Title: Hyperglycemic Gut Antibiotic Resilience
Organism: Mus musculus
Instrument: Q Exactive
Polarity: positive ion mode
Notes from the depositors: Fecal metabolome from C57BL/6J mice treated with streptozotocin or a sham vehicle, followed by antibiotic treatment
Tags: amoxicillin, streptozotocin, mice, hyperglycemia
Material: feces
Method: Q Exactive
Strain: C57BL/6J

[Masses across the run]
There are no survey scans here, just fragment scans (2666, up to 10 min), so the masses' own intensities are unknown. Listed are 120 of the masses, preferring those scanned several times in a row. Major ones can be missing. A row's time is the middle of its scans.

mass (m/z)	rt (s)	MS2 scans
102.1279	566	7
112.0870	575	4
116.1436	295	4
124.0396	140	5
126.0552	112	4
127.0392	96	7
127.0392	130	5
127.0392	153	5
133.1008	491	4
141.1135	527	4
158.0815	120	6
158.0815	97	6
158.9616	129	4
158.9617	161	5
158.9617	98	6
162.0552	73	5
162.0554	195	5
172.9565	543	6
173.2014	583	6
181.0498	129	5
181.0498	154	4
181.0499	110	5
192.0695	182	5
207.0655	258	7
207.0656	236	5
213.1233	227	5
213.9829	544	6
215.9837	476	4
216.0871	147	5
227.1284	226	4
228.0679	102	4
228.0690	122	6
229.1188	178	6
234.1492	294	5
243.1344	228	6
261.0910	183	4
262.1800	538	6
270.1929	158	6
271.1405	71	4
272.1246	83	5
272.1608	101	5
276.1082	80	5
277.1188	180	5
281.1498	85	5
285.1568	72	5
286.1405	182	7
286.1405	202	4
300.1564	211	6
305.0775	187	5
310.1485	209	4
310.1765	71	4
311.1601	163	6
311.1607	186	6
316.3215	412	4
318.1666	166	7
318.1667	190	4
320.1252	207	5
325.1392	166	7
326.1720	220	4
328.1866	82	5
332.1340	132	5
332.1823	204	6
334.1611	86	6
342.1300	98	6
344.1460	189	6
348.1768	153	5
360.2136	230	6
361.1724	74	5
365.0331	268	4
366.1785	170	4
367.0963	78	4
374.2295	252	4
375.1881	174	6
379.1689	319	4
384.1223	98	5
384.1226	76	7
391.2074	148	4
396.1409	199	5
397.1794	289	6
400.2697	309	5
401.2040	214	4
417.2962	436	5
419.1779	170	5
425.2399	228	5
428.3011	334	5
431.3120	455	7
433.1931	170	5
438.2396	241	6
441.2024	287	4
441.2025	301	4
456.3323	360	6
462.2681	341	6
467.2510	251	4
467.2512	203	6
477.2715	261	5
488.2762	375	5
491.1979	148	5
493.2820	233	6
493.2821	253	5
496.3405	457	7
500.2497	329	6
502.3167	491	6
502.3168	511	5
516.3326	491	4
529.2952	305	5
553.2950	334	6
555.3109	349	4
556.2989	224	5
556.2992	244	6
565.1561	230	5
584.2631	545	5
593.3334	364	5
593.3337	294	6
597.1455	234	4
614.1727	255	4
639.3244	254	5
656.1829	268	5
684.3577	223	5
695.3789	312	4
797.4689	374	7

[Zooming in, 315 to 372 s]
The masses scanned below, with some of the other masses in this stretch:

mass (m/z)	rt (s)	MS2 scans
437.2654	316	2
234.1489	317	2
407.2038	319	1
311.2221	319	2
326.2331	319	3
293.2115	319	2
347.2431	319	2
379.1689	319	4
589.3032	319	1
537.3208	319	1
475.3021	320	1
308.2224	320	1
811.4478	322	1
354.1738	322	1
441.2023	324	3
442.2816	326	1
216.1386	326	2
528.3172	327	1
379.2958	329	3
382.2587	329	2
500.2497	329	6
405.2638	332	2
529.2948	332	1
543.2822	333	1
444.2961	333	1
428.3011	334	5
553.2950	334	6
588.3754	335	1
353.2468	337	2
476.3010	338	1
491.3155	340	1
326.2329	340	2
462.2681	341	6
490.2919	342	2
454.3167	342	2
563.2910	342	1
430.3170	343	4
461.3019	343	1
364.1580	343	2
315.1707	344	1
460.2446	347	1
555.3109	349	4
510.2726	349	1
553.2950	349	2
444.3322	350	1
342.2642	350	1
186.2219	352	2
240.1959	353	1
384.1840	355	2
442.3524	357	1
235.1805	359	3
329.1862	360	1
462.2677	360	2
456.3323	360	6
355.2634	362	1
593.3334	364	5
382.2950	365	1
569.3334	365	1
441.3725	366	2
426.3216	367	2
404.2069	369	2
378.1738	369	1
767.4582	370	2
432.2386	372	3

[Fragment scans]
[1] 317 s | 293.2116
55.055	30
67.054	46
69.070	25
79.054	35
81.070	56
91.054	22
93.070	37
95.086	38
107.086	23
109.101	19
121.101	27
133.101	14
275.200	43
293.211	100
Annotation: Composition C18H29O3+; not identified further. Likely class: Fatty Acyls.
Assigned peaks:
55.055 = C4H7+
67.054 = C5H7+
69.070 = C5H9+
79.054 = C6H7+
81.070 = C6H9+
91.054 = C7H7+
93.070 = C7H9+
95.086 = C7H11+
107.086 = C8H11+
109.101 = C8H13+
121.101 = C9H13+
133.101 = C10H13+
275.200 = C18H27O2+ loss of H2O
293.211 = precursor

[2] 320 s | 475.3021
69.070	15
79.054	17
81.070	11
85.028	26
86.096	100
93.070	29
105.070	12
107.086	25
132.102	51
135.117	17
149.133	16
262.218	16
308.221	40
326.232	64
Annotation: Likely formula C23H39NO8 ([M+NH4]+, ion C23H43N2O8+).
Assigned peaks:
69.070 = C5H9+
79.054 = C6H7+
81.070 = C6H9+
85.028 = C4H5O2+
86.096 = C5H12N+
93.070 = C7H9+
105.070 = C8H9+
107.086 = C8H11+
132.102 = C6H14NO2+
135.117 = C10H15+
149.133 = C11H17+
308.221 = C18H30NO3+
326.232 = C18H32NO4+
Chance of each structure for C23H39NO8 [M+NH4]+:
CCC=CCC1C(CC(=O)NC(C(=O)O)C(C)CC)CCC1OC1OCC(O)C(O)C1O (in silico) 0.10
other 0.90

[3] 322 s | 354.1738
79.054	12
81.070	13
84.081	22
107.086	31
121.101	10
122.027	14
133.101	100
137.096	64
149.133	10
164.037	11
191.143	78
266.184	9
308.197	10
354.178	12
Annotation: Likely formula C18H27NO4S ([M+H]+, ion C18H28NO4S+).
Assigned peaks:
79.054 = C6H7+
81.070 = C6H9+
84.081 = C5H10N+
107.086 = C8H11+
121.101 = C9H13+
122.027 = C3H8NO2S+
133.101 = C10H13+
137.096 = C9H13O+
149.133 = C11H17+
164.037 = C5H10NO3S+
191.143 = C13H19O+

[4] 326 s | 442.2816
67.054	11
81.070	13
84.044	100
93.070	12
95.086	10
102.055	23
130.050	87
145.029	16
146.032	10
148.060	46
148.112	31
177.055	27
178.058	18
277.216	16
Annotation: Likely formula C23H39NO7 ([M+H]+, ion C23H40NO7+).
Assigned peaks:
67.054 = C5H7+
81.070 = C6H9+
84.044 = C4H6NO+
93.070 = C7H9+
95.086 = C7H11+
102.055 = C4H8NO2+
130.050 = C5H8NO3+
145.029 = C9H5O2+
148.060 = C5H10NO4+
148.112 = C10H14N+
177.055 = C10H9O3+
277.216 = C18H29O2+

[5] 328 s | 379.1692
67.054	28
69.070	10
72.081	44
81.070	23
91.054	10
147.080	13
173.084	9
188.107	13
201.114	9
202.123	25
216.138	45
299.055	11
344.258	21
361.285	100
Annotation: Low-mass fragments fit 91.054 C7H7+, 81.070 C6H9+, 72.081 C4H10N+, 69.070 C5H9+, 67.054 C5H7+.

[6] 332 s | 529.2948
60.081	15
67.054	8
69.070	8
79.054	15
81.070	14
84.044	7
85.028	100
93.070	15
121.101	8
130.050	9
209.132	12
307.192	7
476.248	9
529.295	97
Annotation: Likely formula C26H41NO7S ([M+NH4]+, ion C26H45N2O7S+). This scan alone may not settle the call.
Assigned peaks:
60.081 = C3H10N+
67.054 = C5H7+
69.070 = C5H9+
79.054 = C6H7+
81.070 = C6H9+
84.044 = C4H6NO+
85.028 = C4H5O2+
93.070 = C7H9+
121.101 = C9H13+
130.050 = C5H8NO3+
476.248 = C26H38NO5S+ loss of 2 H2O + NH3
529.295 = precursor

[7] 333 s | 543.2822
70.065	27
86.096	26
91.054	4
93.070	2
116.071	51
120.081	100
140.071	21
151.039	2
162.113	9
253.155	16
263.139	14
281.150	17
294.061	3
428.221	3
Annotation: Ranked ion formulas (unconfirmed): C28H39N4O7+, score 0.23. Low-mass fragments fit 162.113 C7H16NO3+, 140.071 C7H10NO2+, 120.081 C8H10N+, 116.071 C5H10NO2+, 86.096 C5H12N+, 70.065 C4H8N+.

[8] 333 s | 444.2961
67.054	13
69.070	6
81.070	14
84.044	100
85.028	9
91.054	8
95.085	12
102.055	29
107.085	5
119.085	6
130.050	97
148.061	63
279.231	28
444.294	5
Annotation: [M+H]+ of C23H41NO7; a weak lead is 2-(17-carboxyheptadecanoylamino)pentanedioic acid, O=C(O)CCCCCCCCCCCCCCCCC(=O)NC(CCC(=O)O)C(=O)O or something close to it. Likely class: Carboxylic acids and derivatives.
Assigned peaks:
67.054 = C5H7+
69.070 = C5H9+
81.070 = C6H9+
84.044 = C4H6NO+
85.028 = C4H5O2+
91.054 = C7H7+
95.085 = C7H11+
102.055 = C4H8NO2+
107.085 = C8H11+
119.085 = C9H11+
130.050 = C5H8NO3+
148.061 = C5H10NO4+
279.231 = C18H31O2+
444.294 = precursor
Chance of each structure for C23H41NO7 [M+H]+:
2-(17-carboxyheptadecanoylamino)pentanedioic acid, O=C(O)CCCCCCCCCCCCCCCCC(=O)NC(CCC(=O)O)C(=O)O 0.17
O=C(O)CCC(NC(=O)CCCCCCCC1OC1CCCCCCCCO)C(=O)O (in silico) 0.05
CCCCCCC(O)CC1OC1CCCCCCCC(=O)NC(CCC(=O)O)C(=O)O (in silico) 0.04
other 0.74

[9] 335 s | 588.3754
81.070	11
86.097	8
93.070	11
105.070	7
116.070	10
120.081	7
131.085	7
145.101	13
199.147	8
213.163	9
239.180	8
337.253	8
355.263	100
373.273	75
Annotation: Composition C30H54NO10+; not identified further. Some main peaks are unassigned, so the spectrum may be mixed.

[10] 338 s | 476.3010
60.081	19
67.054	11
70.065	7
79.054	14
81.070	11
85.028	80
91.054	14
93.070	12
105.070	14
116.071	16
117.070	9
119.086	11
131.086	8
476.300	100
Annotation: A weak lead: CAR 20:6;O2, C27H41NO6, [M+H]+.
Assigned peaks:
60.081 = C3H10N+
67.054 = C5H7+
70.065 = C4H8N+
79.054 = C6H7+
81.070 = C6H9+
85.028 = C4H5O2+
91.054 = C7H7+
93.070 = C7H9+
105.070 = C8H9+
116.071 = C5H10NO2+
117.070 = C9H9+
119.086 = C9H11+
131.086 = C10H11+
476.300 = precursor

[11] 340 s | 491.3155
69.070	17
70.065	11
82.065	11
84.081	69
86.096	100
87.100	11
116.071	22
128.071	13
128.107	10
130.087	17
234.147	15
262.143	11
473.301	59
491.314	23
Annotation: Low-mass fragments fit 130.087 C6H12NO2+, 128.107 C7H14NO+, 128.071 C6H10NO2+, 116.071 C5H10NO2+, 86.096 C5H12N+, 84.081 C5H10N+, 82.065 C5H8N+, 70.065 C4H8N+, 69.070 C5H9+.

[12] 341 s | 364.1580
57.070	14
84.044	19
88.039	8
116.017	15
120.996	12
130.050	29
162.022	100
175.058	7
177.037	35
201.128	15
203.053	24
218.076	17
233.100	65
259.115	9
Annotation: Ranked ion formulas (unconfirmed): C19H26NO4S+, score 0.88. Top candidate: [M+H]+ of C19H25NO4S. If C19H26NO4S+: fragments: 259.115 C16H19OS+, 233.100 C14H17OS+, 203.053 C12H11OS+, 201.128 C14H17O+, 177.037 C10H9OS+, 175.058 C11H11S+, 162.022 C5H8NO3S+, 130.050 C5H8NO3+, 120.996 C3H5O3S+, 116.017 C4H6NOS+, 88.039 C3H6NO2+, 84.044 C4H6NO+, 57.070 C4H9+.

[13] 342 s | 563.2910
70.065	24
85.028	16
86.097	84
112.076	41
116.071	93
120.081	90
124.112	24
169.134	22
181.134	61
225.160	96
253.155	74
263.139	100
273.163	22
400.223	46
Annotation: Likely formula C28H42N4O6S ([M+H]+, ion C28H43N4O6S+).
Assigned peaks:
70.065 = C4H8N+
85.028 = C4H5O2+
86.097 = C5H12N+
112.076 = C6H10NO+
116.071 = C5H10NO2+
120.081 = C8H10N+
124.112 = C8H14N+
169.134 = C9H17N2O+
181.134 = C10H17N2O+
225.160 = C12H21N2O2+
253.155 = C13H21N2O3+
263.139 = C14H19N2O3+
400.223 = C22H30N3O4+

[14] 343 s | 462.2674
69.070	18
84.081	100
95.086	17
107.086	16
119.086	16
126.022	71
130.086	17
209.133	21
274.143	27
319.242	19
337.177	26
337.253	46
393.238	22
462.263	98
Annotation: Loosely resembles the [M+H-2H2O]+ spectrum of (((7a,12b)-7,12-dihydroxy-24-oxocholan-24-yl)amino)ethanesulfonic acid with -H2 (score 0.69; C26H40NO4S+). Ranked ion formulas (unconfirmed): C26H40NO4S+, score 0.63. If C26H40NO4S+: peaks explained: 337.253 C24H33O+, 319.242 C24H31+, 274.143 C16H20NO3+, 209.133 C16H17+, 130.086 C6H12NO2+, 126.022 C2H8NO3S+, 119.086 C9H11+, 107.086 C8H11+, 95.086 C7H11+, 84.081 C5H10N+, 69.070 C5H9+.

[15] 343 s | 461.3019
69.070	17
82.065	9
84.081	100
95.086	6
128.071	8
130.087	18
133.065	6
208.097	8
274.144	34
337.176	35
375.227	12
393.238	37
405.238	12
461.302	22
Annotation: Likely formula C26H40N2O5 ([M+H]+, ion C26H41N2O5+).
Assigned peaks:
69.070 = C5H9+
82.065 = C5H8N+
84.081 = C5H10N+
95.086 = C7H11+
128.071 = C6H10NO2+
130.087 = C6H12NO2+
133.065 = C9H9O+
208.097 = C11H14NO3+
274.144 = C16H20NO3+
337.176 = C17H25N2O5+
375.227 = C21H31N2O4+ loss of C5H10O
393.238 = C21H33N2O5+ loss of C5H8
405.238 = C22H33N2O5+ loss of C4H8
461.302 = precursor

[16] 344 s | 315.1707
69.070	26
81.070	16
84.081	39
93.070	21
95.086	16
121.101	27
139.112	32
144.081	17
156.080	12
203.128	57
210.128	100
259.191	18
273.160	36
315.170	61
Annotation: Ion formula probably C18H23N2O3+.
Assigned peaks:
69.070 = C5H9+
81.070 = C6H9+
84.081 = C5H10N+
93.070 = C7H9+
95.086 = C7H11+
121.101 = C9H13+
139.112 = C9H15O+
144.081 = C10H10N+
156.080 = C11H10N+
210.128 = C15H16N+
273.160 = C16H21N2O2+ loss of C2H2O
315.170 = precursor

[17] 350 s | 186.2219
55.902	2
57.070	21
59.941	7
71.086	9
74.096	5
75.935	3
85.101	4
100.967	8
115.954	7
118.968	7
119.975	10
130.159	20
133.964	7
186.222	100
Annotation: Composition C12H28N+; not identified further. Likely class: Organonitrogen compounds.
Assigned peaks:
57.070 = C4H9+
71.086 = C5H11+
74.096 = C4H12N+
85.101 = C6H13+
130.159 = C8H20N+ loss of C4H8
186.222 = precursor

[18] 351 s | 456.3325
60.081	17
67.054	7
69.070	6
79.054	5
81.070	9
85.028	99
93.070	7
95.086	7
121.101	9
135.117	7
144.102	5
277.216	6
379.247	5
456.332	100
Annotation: Level 3: CAR 18:2;O2 | C25H45NO6 | [M+H]+.
Assigned peaks:
60.081 = C3H10N+
67.054 = C5H7+
69.070 = C5H9+
79.054 = C6H7+
81.070 = C6H9+
85.028 = C4H5O2+
93.070 = C7H9+
95.086 = C7H11+
121.101 = C9H13+
135.117 = C10H15+
144.102 = C7H14NO2+
277.216 = C18H29O2+
379.247 = C22H35O5+
456.332 = precursor

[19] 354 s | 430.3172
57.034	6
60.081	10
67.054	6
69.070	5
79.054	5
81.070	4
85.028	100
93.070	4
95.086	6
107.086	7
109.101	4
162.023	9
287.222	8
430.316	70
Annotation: Level 3: CAR 16:1;O2 | C23H43NO6 | [M+H]+. Only the carbons, unsaturation and extra oxygens of the chain are known.
Assigned peaks:
57.034 = C3H5O+
60.081 = C3H10N+
67.054 = C5H7+
69.070 = C5H9+
79.054 = C6H7+
81.070 = C6H9+
85.028 = C4H5O2+
93.070 = C7H9+
95.086 = C7H11+
107.086 = C8H11+
109.101 = C8H13+
287.222 = C16H31O4+
430.316 = precursor

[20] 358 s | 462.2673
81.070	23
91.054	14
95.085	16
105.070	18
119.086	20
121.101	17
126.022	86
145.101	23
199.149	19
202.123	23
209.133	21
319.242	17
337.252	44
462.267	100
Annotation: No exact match. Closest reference: Taurolithocholic acid, CC(CCC(O)=NCCS(=O)(=O)O)C1CCC2C3CCC4CC(O)CCC4(C)C3CCC12C ([M+H-H2O]+ 466.2986), shifted by -4.0313 (-H4). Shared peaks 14, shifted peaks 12. Ion formula C26H40NO4S+. The link is tentative.
Assigned peaks:
81.070 = C6H9+
91.054 = C7H7+
95.085 = C7H11+
105.070 = C8H9+
119.086 = C9H11+
121.101 = C9H13+
126.022 = C2H8NO3S+
145.101 = C11H13+
199.149 = C15H19+
209.133 = C16H17+
319.242 = C24H31+
337.252 = C24H33O+
462.267 = precursor

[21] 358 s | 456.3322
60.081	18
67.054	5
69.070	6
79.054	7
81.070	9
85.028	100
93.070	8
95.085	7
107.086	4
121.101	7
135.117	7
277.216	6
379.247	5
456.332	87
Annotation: [M+H]+ of CAR 18:2;O2, C25H45NO6 (rule-based lipid annotation). Only the carbons, unsaturation and extra oxygens of the chain are known.
Assigned peaks:
60.081 = C3H10N+
67.054 = C5H7+
69.070 = C5H9+
79.054 = C6H7+
81.070 = C6H9+
85.028 = C4H5O2+
93.070 = C7H9+
95.085 = C7H11+
107.086 = C8H11+
121.101 = C9H13+
135.117 = C10H15+
277.216 = C18H29O2+
379.247 = C22H35O5+
456.332 = precursor

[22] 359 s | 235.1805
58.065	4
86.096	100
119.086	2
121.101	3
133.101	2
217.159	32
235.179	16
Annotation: Likely formula C14H22N2O ([M+H]+, ion C14H23N2O+).
Assigned peaks:
86.096 = C5H12N+
235.179 = precursor

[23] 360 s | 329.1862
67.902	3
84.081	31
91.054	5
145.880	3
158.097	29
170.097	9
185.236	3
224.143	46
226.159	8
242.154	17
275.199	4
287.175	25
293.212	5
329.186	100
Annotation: Likely formula C19H24N2O3 ([M+H]+, ion C19H25N2O3+).
Assigned peaks:
84.081 = C5H10N+
91.054 = C7H7+
158.097 = C11H12N+
170.097 = C12H12N+
224.143 = C16H18N+
226.159 = C16H20N+
242.154 = C16H20NO+ loss of C3H5NO2
287.175 = C17H23N2O2+ loss of C2H2O
329.186 = precursor

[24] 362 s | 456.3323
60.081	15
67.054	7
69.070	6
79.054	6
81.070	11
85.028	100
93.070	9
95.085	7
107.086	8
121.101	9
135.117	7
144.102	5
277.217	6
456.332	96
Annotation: acylcarnitine; CAR 18:2;O2; C25H45NO6; [M+H]+. Only the carbons, unsaturation and extra oxygens of the chain are known.
Assigned peaks:
60.081 = C3H10N+
67.054 = C5H7+
69.070 = C5H9+
79.054 = C6H7+
81.070 = C6H9+
85.028 = C4H5O2+
93.070 = C7H9+
95.085 = C7H11+
107.086 = C8H11+
121.101 = C9H13+
135.117 = C10H15+
144.102 = C7H14NO2+
277.217 = C18H29O2+
456.332 = precursor

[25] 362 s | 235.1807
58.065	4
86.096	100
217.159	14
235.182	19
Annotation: Likely formula C14H22N2O ([M+H]+, ion C14H23N2O+). Likely class: Benzene and substituted derivatives.
Assigned peaks:
86.096 = C5H12N+
235.182 = precursor

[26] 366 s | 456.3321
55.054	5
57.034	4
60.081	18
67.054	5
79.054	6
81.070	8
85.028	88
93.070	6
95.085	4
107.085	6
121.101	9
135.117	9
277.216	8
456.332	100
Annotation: acylcarnitine; CAR 18:2;O2; C25H45NO6; [M+H]+.
Assigned peaks:
55.054 = C4H7+
57.034 = C3H5O+
60.081 = C3H10N+
67.054 = C5H7+
79.054 = C6H7+
81.070 = C6H9+
85.028 = C4H5O2+
93.070 = C7H9+
95.085 = C7H11+
107.085 = C8H11+
121.101 = C9H13+
135.117 = C10H15+
277.216 = C18H29O2+
456.332 = precursor

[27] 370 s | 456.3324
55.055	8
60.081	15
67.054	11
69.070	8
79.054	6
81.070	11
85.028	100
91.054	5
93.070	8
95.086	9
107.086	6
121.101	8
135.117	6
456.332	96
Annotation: Fragments are those of a acylcarnitine. Mass fits CAR 18:2;O2, C25H45NO6, as [M+H]+.
Assigned peaks:
55.055 = C4H7+
60.081 = C3H10N+
67.054 = C5H7+
69.070 = C5H9+
79.054 = C6H7+
81.070 = C6H9+
85.028 = C4H5O2+
91.054 = C7H7+
93.070 = C7H9+
95.086 = C7H11+
107.086 = C8H11+
121.101 = C9H13+
135.117 = C10H15+
456.332 = precursor

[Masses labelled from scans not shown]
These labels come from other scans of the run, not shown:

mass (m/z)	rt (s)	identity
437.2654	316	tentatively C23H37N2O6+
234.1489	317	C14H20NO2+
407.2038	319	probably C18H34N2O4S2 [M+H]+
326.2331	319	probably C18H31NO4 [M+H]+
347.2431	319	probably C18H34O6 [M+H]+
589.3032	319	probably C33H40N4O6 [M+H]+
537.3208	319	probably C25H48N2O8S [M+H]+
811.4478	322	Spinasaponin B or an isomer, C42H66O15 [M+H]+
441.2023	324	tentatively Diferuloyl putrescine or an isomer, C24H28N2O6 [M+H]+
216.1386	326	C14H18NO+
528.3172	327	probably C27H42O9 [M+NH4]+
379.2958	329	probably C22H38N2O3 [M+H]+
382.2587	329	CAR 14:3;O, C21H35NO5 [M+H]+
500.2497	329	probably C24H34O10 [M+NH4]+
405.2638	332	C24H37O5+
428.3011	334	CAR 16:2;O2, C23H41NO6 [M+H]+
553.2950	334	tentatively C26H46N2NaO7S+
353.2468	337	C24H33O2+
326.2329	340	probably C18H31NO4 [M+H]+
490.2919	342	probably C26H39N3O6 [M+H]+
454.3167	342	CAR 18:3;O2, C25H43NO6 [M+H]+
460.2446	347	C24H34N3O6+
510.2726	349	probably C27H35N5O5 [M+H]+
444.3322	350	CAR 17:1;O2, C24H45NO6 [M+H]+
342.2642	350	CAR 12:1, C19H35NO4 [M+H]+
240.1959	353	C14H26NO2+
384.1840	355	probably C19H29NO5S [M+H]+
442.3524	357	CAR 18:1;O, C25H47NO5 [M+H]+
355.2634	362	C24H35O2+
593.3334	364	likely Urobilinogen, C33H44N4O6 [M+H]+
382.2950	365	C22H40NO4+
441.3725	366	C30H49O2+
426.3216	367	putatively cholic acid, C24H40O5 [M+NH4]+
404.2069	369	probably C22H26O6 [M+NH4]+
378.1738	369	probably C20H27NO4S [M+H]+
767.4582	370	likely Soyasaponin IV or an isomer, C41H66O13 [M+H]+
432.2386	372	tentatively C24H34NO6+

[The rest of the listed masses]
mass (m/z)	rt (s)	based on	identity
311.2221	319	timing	probably [M+H-2H2O]+ of the molecule that gives 347.2431 (C18H34O6)
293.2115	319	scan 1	C18H29O3+
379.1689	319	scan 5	not assigned
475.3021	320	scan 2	probably C23H39NO8 [M+NH4]+
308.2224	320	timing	probably [M+H-H2O]+ of the molecule that gives 326.2331 (C18H31NO4)
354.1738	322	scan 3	probably C18H27NO4S [M+H]+
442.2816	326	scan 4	probably C23H39NO7 [M+H]+
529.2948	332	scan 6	probably C26H41NO7S [M+NH4]+
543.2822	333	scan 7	not assigned
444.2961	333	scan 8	tentatively 2-(17-carboxyheptadecanoylamino)pentanedioic acid or an isomer, C23H41NO7 [M+H]+
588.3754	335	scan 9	probably C30H54NO10+ (the spectrum may be mixed)
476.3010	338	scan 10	tentatively CAR 20:6;O2, C27H41NO6 [M+H]+
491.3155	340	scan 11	not assigned
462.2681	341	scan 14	not assigned
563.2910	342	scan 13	probably C28H42N4O6S [M+H]+
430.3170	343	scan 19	CAR 16:1;O2, C23H43NO6 [M+H]+
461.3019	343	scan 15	probably C26H40N2O5 [M+H]+
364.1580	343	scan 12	not assigned
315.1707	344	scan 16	tentatively C18H23N2O3+
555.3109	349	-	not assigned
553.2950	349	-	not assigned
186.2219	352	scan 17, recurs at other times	C12H28N+ (perhaps background, or a peak's tail)
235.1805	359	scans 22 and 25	probably C14H22N2O [M+H]+
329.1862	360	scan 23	probably C19H24N2O3 [M+H]+
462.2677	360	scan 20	C26H40NO4S+
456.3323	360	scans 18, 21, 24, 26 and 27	CAR 18:2;O2, C25H45NO6 [M+H]+
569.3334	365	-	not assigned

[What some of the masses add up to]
- At 319 s, 2 masses probably come from one molecule, C18H31NO4: 326.2331 [M+H]+ and 308.2224 [M+H-H2O]+.
- At 319 s, 2 masses probably come from one molecule, C18H34O6: 347.2431 [M+H]+ and 311.2221 [M+H-2H2O]+.